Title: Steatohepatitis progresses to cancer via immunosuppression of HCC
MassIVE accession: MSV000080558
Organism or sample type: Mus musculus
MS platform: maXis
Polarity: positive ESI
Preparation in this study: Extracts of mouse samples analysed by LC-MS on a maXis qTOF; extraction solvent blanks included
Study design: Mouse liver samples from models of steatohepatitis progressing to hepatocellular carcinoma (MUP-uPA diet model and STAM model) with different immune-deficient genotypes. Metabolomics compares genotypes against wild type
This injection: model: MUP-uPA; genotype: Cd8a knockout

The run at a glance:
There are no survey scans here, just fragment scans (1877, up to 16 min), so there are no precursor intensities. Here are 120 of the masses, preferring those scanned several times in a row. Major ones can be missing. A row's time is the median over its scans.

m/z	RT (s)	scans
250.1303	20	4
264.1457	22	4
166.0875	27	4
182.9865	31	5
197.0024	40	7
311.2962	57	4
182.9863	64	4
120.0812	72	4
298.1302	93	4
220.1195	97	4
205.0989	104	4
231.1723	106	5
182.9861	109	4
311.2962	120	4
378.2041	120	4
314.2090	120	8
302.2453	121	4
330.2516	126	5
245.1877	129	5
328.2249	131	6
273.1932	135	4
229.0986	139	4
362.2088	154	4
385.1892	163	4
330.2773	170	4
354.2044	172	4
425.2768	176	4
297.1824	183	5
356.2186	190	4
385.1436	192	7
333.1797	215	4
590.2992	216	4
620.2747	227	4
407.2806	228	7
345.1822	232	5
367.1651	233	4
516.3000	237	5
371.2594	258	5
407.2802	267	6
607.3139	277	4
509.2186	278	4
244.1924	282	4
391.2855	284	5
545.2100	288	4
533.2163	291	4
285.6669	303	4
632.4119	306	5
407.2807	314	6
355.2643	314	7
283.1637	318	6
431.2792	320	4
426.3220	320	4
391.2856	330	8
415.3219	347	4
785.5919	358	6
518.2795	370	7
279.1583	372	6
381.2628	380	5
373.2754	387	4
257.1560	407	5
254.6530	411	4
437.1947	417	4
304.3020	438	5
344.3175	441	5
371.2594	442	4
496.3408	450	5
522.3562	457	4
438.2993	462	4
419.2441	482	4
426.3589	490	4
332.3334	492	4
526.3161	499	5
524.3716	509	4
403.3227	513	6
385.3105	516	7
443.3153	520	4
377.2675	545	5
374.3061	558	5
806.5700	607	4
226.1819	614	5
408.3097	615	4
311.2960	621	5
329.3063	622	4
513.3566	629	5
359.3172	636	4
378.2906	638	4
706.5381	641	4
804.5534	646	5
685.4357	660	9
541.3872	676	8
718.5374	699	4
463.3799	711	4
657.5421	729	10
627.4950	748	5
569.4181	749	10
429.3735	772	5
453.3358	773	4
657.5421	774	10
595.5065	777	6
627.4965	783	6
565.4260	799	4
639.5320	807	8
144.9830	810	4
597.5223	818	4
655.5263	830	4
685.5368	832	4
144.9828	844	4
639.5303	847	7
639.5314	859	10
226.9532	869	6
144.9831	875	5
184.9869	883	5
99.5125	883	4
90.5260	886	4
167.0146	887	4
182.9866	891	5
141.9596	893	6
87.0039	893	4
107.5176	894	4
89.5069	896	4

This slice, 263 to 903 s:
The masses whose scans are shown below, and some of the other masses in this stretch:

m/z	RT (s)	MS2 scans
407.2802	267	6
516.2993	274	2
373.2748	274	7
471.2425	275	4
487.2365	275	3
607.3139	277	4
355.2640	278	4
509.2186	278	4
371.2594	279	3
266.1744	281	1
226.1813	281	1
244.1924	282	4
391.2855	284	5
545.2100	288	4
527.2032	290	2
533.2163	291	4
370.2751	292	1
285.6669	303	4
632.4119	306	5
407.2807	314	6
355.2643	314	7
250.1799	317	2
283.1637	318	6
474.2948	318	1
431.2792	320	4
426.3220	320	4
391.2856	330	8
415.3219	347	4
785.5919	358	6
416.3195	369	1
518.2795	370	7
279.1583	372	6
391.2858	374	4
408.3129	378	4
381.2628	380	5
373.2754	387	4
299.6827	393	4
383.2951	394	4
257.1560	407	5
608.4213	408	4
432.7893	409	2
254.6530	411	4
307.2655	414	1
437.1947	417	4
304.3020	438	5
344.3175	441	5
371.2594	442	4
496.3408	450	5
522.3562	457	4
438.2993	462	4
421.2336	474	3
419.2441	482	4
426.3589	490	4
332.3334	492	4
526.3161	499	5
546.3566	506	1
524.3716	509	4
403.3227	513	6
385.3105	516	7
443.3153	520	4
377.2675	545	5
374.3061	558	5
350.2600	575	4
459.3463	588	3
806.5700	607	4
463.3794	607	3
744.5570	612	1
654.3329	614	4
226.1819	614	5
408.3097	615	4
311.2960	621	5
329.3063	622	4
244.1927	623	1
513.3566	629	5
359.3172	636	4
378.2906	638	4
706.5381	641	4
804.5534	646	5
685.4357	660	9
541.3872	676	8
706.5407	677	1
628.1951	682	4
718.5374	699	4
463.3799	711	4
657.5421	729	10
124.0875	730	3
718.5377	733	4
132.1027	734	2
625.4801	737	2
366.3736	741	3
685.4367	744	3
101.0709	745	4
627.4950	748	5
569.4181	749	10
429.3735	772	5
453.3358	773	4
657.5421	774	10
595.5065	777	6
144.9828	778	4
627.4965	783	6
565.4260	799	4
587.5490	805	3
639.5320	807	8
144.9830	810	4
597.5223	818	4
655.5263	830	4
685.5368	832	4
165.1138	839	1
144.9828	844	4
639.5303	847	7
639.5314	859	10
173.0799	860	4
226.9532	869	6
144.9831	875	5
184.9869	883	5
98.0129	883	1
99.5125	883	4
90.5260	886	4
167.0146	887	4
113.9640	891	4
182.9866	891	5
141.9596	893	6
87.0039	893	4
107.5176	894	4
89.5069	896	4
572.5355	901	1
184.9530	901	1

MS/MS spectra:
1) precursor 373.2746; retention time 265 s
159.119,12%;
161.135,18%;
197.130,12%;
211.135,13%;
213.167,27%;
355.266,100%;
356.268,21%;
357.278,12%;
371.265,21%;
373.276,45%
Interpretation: Best ion formula, uncertain: C24H37O3+.

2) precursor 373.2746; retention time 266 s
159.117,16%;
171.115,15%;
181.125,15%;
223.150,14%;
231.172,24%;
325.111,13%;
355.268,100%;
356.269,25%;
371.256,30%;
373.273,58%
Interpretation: Best ion formula, uncertain: C24H37O3+.

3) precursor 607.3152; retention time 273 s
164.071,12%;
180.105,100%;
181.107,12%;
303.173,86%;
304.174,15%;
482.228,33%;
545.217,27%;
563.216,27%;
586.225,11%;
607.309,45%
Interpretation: Best ion formula, uncertain: C33H43N4O7+. This scan alone may not settle the call.

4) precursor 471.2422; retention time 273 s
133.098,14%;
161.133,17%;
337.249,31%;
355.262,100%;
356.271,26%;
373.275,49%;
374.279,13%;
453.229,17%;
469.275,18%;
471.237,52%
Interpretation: Composition C24H39O7S+; not identified further. Confidence 0.94. Class: Steroids and steroid derivatives. This scan alone may not settle the call.
Annotated peaks: 161.133: C12H17+ | 355.262: C21H39O2S+ loss of C3O5 | 373.275: C24H37O3+ loss of H2O4S | 453.229: C24H37O6S+ loss of H2O | 471.237: C24H39O7S+ precursor

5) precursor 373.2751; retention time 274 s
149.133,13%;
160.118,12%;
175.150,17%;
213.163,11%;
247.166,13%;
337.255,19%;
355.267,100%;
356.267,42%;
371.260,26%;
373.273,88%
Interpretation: Best ion formula, uncertain: C24H37O3+.

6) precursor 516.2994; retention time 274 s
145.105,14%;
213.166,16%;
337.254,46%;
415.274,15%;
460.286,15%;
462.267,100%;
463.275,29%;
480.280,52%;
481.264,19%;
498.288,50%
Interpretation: [M+H]+ of C26H45NO7S; probably Taurocholic acid, CC(CCC(=O)NCCS(=O)(=O)O)C1CCC2C3C(O)CC4CC(O)CCC4(C)C3CC(O)C12C or a near isomer. Confidence 0.81.
Chance of each structure for C26H45NO7S [M+H]+: Taurocholic acid, CC(CCC(=O)NCCS(=O)(=O)O)C1CCC2C3C(O)CC4CC(O)CCC4(C)C3CC(O)C12C 0.27 | CC(CCC(=O)NCCS(=O)(=O)O)C1CCC2C3(O)CCC4CC(O)CCC4(C)C3CC(O)C12C 0.15 | CC(CCC(=O)NCCS(=O)(=O)O)C1CCC2C3C(O)CC4CC(O)CCC4(C)C3(O)CCC12C 0.05 | CC(CCC(=O)NCCS(=O)(=O)O)C1CCC2C3CC(O)C4CC(O)CCC4(C)C3CC(O)C12C 0.04 | other 0.49
Annotated peaks: 145.105: C8H17S+ | 462.267: C26H40NO4S+ loss of 3 H2O | 480.280: C26H42NO5S+ loss of 2 H2O | 481.264: C26H41O6S+ loss of H2O + NH3 | 498.288: C26H44NO6S+ loss of H2O

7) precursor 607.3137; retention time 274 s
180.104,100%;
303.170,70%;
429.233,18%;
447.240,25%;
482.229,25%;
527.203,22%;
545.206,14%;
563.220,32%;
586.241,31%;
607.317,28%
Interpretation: Likely formula C33H42N4O7 ([M+H]+, ion C33H43N4O7+). This scan alone may not settle the call. Confidence 0.83.
Annotated peaks: 180.104: C10H14NO2+ | 303.170: C17H23N2O3+ | 607.317: C33H43N4O7+ precursor

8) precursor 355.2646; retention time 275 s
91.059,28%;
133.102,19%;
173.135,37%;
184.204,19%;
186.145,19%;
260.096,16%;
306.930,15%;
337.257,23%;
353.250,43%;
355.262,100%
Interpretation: Composition C24H35O2+; not identified further. This scan alone may not settle the call. Much of the strong signal is not assigned to this ion.

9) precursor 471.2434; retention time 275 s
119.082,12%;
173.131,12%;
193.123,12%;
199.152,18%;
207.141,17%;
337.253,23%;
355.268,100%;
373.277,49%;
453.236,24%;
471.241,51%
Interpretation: Best ion formula, uncertain: C24H39O7S+. Confidence 0.78.
Annotated peaks: 173.131: C13H17+ | 193.123: C12H17O2+ | 199.152: C12H23S+ | 207.141: C10H23O2S+ | 337.253: C21H37OS+ loss of C3H2O6 | 355.268: C21H39O2S+ loss of C3O5 | 373.277: C24H37O3+ loss of H2O4S | 471.241: C24H39O7S+ precursor

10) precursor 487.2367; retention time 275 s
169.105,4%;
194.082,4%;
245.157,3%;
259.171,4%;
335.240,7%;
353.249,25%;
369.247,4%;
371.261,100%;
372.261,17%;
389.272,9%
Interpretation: Likely formula C24H38O8S ([M+H]+, ion C24H39O8S+). Confidence 0.76. Class: Steroids and steroid derivatives.
Chance of each structure for C24H38O8S [M+H]+: CC(CCC(=O)O)C1CCC2C3C(OS(=O)(=O)O)CC4CC(=O)CCC4(C)C3CC(O)C12C 0.32 | CC(CCC(=O)O)C1CCC2C3C(O)CC4CC(=O)CCC4(C)C3CC(OS(=O)(=O)O)C12C (in silico) 0.04 | CC(CCC(=O)O)C1CCC2C3C(O)C=C4CC(OS(=O)(=O)O)CCC4(C)C3CC(O)C12C (in silico) 0.03 | other 0.61
Annotated peaks: 353.249: C21H37O2S+ loss of C3H2O6 | 371.261: C21H39O3S+ loss of C3O5 | 389.272: C24H37O4+ loss of H2O4S

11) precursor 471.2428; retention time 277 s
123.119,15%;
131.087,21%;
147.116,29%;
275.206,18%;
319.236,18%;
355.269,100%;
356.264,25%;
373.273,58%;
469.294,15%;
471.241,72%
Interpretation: Composition C24H39O7S+; not identified further. This scan alone may not settle the call. Confidence 0.93.
Annotated peaks: 131.087: C10H11+ | 147.116: C11H15+ | 275.206: C15H31O2S+ loss of C9H8O5 | 355.269: C21H39O2S+ loss of C3O5 | 373.273: C24H37O3+ loss of H2O4S | 471.241: C24H39O7S+ precursor

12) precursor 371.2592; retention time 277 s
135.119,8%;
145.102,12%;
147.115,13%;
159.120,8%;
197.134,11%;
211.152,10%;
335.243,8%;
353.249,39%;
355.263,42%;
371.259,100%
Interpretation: Composition C24H35O3+; not identified further. Confidence 0.94.
Annotated peaks: 145.102: C11H13+ | 147.115: C11H15+ | 197.134: C15H17+ loss of C9H18O3 | 353.249: C24H33O2+ loss of H2O | 371.259: C24H35O3+ precursor

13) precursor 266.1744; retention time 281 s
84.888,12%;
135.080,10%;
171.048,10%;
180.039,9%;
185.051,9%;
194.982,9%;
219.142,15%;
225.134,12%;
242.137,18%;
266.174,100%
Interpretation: Composition C13H25NNaO3+; not identified further. This ion alone may not settle the call.

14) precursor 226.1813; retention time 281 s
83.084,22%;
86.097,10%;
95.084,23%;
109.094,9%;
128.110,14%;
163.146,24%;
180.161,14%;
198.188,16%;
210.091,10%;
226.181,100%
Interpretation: Best ion formula, uncertain: C13H24NO2+. This ion alone may not settle the call.

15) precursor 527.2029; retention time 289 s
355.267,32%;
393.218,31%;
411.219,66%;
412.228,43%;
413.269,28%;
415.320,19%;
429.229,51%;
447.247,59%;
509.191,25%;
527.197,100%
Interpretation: Mass differences fit H2O to 509.191, SO3 to 447.247, H3PO4 to 429.229.

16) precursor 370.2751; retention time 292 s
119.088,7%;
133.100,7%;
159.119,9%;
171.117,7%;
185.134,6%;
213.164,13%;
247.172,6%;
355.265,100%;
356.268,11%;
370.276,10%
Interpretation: Formula candidates: C24H36NO2+ 0.59. Assuming C24H36NO2+: peaks explained: 213.164 C16H21+, 185.134 C14H17+, 171.117 C13H15+, 133.100 C10H13+.

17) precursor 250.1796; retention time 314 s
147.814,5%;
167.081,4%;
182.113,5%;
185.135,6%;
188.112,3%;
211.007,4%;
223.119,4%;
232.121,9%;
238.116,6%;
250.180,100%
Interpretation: Best ion formula, uncertain: C13H25NNaO2+. This ion alone may not settle the call.

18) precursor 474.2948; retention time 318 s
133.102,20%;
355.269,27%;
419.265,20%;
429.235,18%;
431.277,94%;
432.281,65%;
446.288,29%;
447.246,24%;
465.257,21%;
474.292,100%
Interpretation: Mass differences fit C2H2O to 432.281, C2H7N to 429.235.

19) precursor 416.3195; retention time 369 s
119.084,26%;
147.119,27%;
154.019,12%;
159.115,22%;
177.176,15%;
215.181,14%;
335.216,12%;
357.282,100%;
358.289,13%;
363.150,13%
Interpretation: Composition C26H42NO3+; not identified further. This scan alone may not settle the call. Confidence 0.90.
Annotated peaks: 119.084: C9H11+ | 215.181: C16H23+ | 357.282: C24H37O2+ loss of C2H5NO

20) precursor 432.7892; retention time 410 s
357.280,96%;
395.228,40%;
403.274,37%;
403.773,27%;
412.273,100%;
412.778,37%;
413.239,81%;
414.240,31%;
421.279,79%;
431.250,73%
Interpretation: Unknown.

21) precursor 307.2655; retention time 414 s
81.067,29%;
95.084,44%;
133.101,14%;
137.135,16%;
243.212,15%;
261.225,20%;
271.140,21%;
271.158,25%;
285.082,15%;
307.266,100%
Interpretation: Best ion formula, uncertain: C20H35O2+.

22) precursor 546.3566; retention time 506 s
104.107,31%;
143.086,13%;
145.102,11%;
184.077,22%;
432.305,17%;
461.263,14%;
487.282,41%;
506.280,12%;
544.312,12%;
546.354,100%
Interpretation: Composition C26H54NNaO7P+; not identified further. This scan alone may not settle the call.

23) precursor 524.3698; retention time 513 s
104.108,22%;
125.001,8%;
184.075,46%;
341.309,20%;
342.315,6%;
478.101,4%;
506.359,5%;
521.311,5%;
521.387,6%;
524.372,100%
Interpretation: Lipid: LPC 18:0 (C26H54NO7P, [M+H]+). The spectrum gives chain length, not branching or attachment site.
Annotated peaks: 104.108: C5H14NO+ | 125.001: C2H6O4P+ | 184.075: C12H10NO+ | 506.359: C26H53NO6P+ loss of H2O | 524.372: C26H55NO7P+ precursor

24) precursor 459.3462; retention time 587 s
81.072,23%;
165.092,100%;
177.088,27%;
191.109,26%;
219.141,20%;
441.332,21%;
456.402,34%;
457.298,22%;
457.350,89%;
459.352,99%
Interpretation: Mass differences fit H2O to 441.332.

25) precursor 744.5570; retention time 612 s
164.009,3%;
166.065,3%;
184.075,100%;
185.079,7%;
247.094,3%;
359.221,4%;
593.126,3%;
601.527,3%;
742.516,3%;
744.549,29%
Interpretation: Best ion formula, uncertain: C41H79NO8P+. Confidence 0.58.
Annotated peaks: 184.075: C12H10NO+ | 744.549: C41H79NO8P+ precursor

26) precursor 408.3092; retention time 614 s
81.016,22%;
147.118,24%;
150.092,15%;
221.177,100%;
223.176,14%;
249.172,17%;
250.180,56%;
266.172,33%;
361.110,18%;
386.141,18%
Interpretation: Best ion formula, uncertain: C24H42NO4+. Confidence 0.68.
Annotated peaks: 147.118: C11H15+ | 150.092: C9H12NO+ | 250.180: C15H24NO2+ loss of C9H18O2 | 266.172: C15H24NO3+ loss of C9H18O

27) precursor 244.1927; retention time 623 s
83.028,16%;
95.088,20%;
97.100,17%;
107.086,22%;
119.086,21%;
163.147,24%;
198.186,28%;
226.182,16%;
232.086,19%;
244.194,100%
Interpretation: Mass differences fit H2O to 226.182, CH2O2 to 198.186. Formula candidates: C13H26NO3+ 0.76. Top candidate: [M+H]+ of C13H25NO3. Assuming C13H26NO3+: fragment formulas: 226.182 C13H24NO2+, 198.186 C12H24NO+, 163.147 C12H19+, 119.086 C9H11+, 107.086 C8H11+, 97.100 C7H13+.

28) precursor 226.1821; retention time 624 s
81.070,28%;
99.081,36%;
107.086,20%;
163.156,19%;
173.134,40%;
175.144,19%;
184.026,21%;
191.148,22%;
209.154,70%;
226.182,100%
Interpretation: Best ion formula, uncertain: C13H24NO2+.

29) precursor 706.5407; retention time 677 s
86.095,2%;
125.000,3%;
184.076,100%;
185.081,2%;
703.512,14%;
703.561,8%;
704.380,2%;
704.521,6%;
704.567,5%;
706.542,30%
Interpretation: Probably PC 30:0, C38H76NO8P, as [M+H]+. Confidence 0.79.
Annotated peaks: 184.076: C12H10NO+ | 706.542: C38H77NO8P+ precursor

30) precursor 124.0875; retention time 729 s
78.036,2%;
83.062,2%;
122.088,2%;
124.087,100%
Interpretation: Best ion formula, uncertain: C6H10N3+.

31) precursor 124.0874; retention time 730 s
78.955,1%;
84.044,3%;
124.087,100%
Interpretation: Best ion formula, uncertain: C6H10N3+. This scan alone may not settle the call.

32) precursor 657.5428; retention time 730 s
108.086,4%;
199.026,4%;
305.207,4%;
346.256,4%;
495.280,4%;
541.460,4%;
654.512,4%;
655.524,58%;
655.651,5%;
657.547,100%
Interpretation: Best ion formula, uncertain: C40H74NaO5+. This scan alone may not settle the call.

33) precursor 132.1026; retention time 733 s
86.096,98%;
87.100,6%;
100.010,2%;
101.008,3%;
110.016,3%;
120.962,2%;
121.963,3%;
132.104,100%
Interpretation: Mass differences fit CH2O2 to 86.096. Low-mass fragments fit 86.096 C5H12N+. Often a marker: 86.096 (leucine or isoleucine immonium); isomers are possible. Formula candidates: C6H14NO2+ 0.27.

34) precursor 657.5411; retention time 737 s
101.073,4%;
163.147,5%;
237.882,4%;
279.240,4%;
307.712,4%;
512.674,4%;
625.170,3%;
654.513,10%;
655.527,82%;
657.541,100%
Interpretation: Best ion formula, uncertain: C40H74NaO5+. This scan alone may not settle the call.

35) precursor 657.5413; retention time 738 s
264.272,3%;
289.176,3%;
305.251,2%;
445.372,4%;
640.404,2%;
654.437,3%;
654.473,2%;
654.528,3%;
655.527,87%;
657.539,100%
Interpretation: Best ion formula, uncertain: C40H74NaO5+. This scan alone may not settle the call.

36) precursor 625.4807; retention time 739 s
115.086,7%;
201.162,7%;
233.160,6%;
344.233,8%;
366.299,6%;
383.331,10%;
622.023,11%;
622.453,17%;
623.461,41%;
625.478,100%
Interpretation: Composition C38H66NaO5+; not identified further. This ion alone may not settle the call.

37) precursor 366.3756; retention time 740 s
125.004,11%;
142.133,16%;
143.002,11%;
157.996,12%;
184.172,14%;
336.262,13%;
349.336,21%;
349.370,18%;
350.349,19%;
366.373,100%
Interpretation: Best ion formula, uncertain: C24H48NO+. This scan alone may not settle the call.

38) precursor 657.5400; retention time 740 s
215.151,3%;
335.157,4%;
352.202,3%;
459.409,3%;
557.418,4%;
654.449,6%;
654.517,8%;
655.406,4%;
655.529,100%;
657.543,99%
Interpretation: Best ion formula, uncertain: C40H74NaO5+. This scan alone may not settle the call.

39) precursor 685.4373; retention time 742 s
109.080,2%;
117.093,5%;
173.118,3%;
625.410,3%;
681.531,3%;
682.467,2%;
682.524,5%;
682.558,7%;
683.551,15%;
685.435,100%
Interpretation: Composition C42H63NaO4P+; not identified further. This ion alone may not settle the call.

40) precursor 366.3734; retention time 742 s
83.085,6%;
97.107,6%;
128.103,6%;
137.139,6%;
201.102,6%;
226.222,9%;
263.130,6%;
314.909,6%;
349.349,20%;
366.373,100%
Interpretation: Best ion formula, uncertain: C24H48NO+.

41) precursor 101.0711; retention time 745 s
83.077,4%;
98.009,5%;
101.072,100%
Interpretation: Composition C4H9N2O+; not identified further. This scan alone may not settle the call.

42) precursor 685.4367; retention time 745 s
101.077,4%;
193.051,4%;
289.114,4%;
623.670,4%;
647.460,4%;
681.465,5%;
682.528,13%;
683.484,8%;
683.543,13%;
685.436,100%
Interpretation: Best ion formula, uncertain: C42H63NaO4P+. This ion alone may not settle the call.

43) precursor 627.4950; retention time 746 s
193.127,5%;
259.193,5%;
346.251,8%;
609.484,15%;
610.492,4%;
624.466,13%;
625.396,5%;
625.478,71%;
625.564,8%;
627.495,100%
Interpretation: Best ion formula, uncertain: C40H67O5+. This scan alone may not settle the call.

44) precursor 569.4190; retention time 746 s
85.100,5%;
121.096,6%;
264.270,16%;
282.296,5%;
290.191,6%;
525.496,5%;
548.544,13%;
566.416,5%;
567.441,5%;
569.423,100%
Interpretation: Low-mass fragments fit 121.096 C4H13N2O2+, 85.100 C6H13+.

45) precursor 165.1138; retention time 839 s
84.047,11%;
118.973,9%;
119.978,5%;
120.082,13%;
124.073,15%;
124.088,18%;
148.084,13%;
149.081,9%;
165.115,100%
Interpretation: Best ion formula, uncertain: C8H13N4+. This scan alone may not settle the call.

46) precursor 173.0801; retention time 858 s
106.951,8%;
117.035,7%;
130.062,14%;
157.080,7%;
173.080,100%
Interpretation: Best ion formula, uncertain: C8H13O4+.

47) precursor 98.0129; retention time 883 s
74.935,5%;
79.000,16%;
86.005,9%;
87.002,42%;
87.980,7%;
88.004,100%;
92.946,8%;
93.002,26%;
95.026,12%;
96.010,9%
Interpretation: Best ion formula, uncertain: C2H3F2O2+. The selected precursor is its M+1 isotope peak.

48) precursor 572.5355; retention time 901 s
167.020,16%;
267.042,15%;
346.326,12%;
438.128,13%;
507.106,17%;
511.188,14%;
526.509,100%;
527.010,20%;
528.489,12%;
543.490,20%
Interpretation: Formula candidates: C38H70NO2+ 0.11.

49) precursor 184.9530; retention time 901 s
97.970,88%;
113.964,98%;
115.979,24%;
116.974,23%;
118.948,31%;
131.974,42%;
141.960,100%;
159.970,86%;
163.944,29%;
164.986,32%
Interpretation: Reads as inorganic or metal-containing ion. Confidence 0.80.

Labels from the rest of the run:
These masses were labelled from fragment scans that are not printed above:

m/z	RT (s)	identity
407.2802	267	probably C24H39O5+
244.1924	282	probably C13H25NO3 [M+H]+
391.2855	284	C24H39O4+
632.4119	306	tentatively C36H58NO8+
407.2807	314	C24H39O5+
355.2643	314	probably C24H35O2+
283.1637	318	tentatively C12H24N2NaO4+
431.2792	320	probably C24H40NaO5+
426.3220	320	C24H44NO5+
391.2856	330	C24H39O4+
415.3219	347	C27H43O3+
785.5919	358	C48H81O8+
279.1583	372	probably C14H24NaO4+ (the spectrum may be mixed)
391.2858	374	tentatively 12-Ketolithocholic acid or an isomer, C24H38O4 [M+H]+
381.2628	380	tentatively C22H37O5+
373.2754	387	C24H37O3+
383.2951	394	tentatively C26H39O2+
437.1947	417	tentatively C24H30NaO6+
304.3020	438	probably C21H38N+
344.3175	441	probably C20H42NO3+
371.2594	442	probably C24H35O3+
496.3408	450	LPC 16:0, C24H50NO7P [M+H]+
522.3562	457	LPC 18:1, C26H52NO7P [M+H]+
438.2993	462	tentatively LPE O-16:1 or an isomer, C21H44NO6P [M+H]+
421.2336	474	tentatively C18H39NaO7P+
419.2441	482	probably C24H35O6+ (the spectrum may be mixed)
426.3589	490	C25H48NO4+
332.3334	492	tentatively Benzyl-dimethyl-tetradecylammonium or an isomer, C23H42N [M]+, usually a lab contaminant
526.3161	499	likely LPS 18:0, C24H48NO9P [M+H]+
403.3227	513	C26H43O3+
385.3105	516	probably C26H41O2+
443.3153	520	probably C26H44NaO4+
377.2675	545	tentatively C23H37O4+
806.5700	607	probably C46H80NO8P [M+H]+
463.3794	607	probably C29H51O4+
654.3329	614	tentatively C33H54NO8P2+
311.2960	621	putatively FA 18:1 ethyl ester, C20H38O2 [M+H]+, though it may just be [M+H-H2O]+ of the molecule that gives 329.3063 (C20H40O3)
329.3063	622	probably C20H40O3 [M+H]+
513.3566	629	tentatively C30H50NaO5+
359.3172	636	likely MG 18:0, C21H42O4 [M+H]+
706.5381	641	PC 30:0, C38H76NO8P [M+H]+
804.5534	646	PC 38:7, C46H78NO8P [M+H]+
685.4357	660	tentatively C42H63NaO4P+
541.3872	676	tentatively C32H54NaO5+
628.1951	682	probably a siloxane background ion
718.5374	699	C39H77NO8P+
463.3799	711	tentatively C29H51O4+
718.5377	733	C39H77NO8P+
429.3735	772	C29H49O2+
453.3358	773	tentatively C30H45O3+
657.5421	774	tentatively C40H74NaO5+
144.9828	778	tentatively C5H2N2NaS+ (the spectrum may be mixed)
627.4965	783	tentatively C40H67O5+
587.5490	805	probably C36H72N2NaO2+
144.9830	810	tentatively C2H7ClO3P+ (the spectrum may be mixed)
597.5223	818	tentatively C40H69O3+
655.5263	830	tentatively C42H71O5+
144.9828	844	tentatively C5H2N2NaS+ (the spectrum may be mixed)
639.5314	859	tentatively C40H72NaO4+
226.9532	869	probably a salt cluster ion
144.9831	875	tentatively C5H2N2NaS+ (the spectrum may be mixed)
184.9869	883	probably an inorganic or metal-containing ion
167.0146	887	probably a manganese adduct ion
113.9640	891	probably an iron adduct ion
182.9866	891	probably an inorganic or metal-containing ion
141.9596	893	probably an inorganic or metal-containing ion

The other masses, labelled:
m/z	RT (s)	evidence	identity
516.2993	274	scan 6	likely Taurocholic acid or an isomer, C26H45NO7S [M+H]+
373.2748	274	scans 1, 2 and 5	tentatively C24H37O3+
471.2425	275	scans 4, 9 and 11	probably C24H39O7S+
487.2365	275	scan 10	probably C24H38O8S [M+H]+
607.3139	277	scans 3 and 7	probably C33H42N4O7 [M+H]+
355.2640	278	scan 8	probably C24H35O2+ (the spectrum may be mixed)
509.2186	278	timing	probably [M+Na]+ of the molecule that gives 487.2365 (C24H38O8S)
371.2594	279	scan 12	C24H35O3+
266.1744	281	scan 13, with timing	probably [M+Na]+ of the molecule that gives 244.1924 (C13H25NO3)
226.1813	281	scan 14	tentatively C13H24NO2+
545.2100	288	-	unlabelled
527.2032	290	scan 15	unlabelled
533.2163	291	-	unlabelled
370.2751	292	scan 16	unlabelled
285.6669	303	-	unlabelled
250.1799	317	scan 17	tentatively C13H25NNaO2+
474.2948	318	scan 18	unlabelled
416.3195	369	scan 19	probably C26H42NO3+
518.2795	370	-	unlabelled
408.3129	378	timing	probably [M+NH4]+ of the molecule that gives 391.2858 (tentatively 12-Ketolithocholic acid or an isomer)
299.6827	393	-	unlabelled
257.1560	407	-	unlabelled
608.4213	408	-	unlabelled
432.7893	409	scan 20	unlabelled
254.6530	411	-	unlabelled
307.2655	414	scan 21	tentatively C20H35O2+
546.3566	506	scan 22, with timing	probably [M+Na]+ of the molecule that gives 524.3716 (LPC 18:0)
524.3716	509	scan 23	LPC 18:0, C26H54NO7P [M+H]+
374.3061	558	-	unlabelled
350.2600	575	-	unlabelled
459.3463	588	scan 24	unlabelled
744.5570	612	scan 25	tentatively C41H79NO8P+
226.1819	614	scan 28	tentatively C13H24NO2+
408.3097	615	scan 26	tentatively C24H42NO4+
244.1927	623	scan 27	unlabelled
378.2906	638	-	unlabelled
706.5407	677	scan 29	likely PC 30:0, C38H76NO8P [M+H]+
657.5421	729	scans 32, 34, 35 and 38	tentatively C40H74NaO5+
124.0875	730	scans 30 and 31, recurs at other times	tentatively C6H10N3+ (perhaps background, or a peak's tail)
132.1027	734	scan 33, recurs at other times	unlabelled (perhaps background, or a peak's tail)
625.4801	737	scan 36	probably C38H66NaO5+
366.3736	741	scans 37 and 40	tentatively C24H48NO+
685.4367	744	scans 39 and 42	probably C42H63NaO4P+
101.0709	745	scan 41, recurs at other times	probably C4H9N2O+ (perhaps background, or a peak's tail)
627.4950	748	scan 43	tentatively C40H67O5+
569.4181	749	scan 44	unlabelled
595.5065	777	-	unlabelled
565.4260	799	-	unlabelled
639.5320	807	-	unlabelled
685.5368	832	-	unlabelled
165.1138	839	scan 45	tentatively C8H13N4+
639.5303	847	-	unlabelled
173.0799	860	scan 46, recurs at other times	tentatively C8H13O4+ (perhaps background, or a peak's tail)
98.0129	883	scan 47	perhaps an isotope peak of C2H3F2O2+
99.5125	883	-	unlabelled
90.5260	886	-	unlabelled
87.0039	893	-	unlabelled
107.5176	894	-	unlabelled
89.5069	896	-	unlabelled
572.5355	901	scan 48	unlabelled
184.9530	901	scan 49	probably an inorganic or metal-containing ion

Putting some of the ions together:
- At 275 s, 2 masses probably come from one molecule, C24H38O8S: 487.2365 [M+H]+ and 509.2186 [M+Na]+.
- At 282 s, 2 masses probably come from one molecule, C13H25NO3: 244.1924 [M+H]+ and 266.1744 [M+Na]+.
- At 374 s, 2 masses probably come from one molecule, tentatively 12-Ketolithocholic acid or an isomer (C24H38O4): 391.2858 [M+H]+ and 408.3129 [M+NH4]+.
- At 509 s, 2 masses probably come from one molecule, LPC 18:0 (C26H54NO7P): 524.3716 [M+H]+ and 546.3566 [M+Na]+.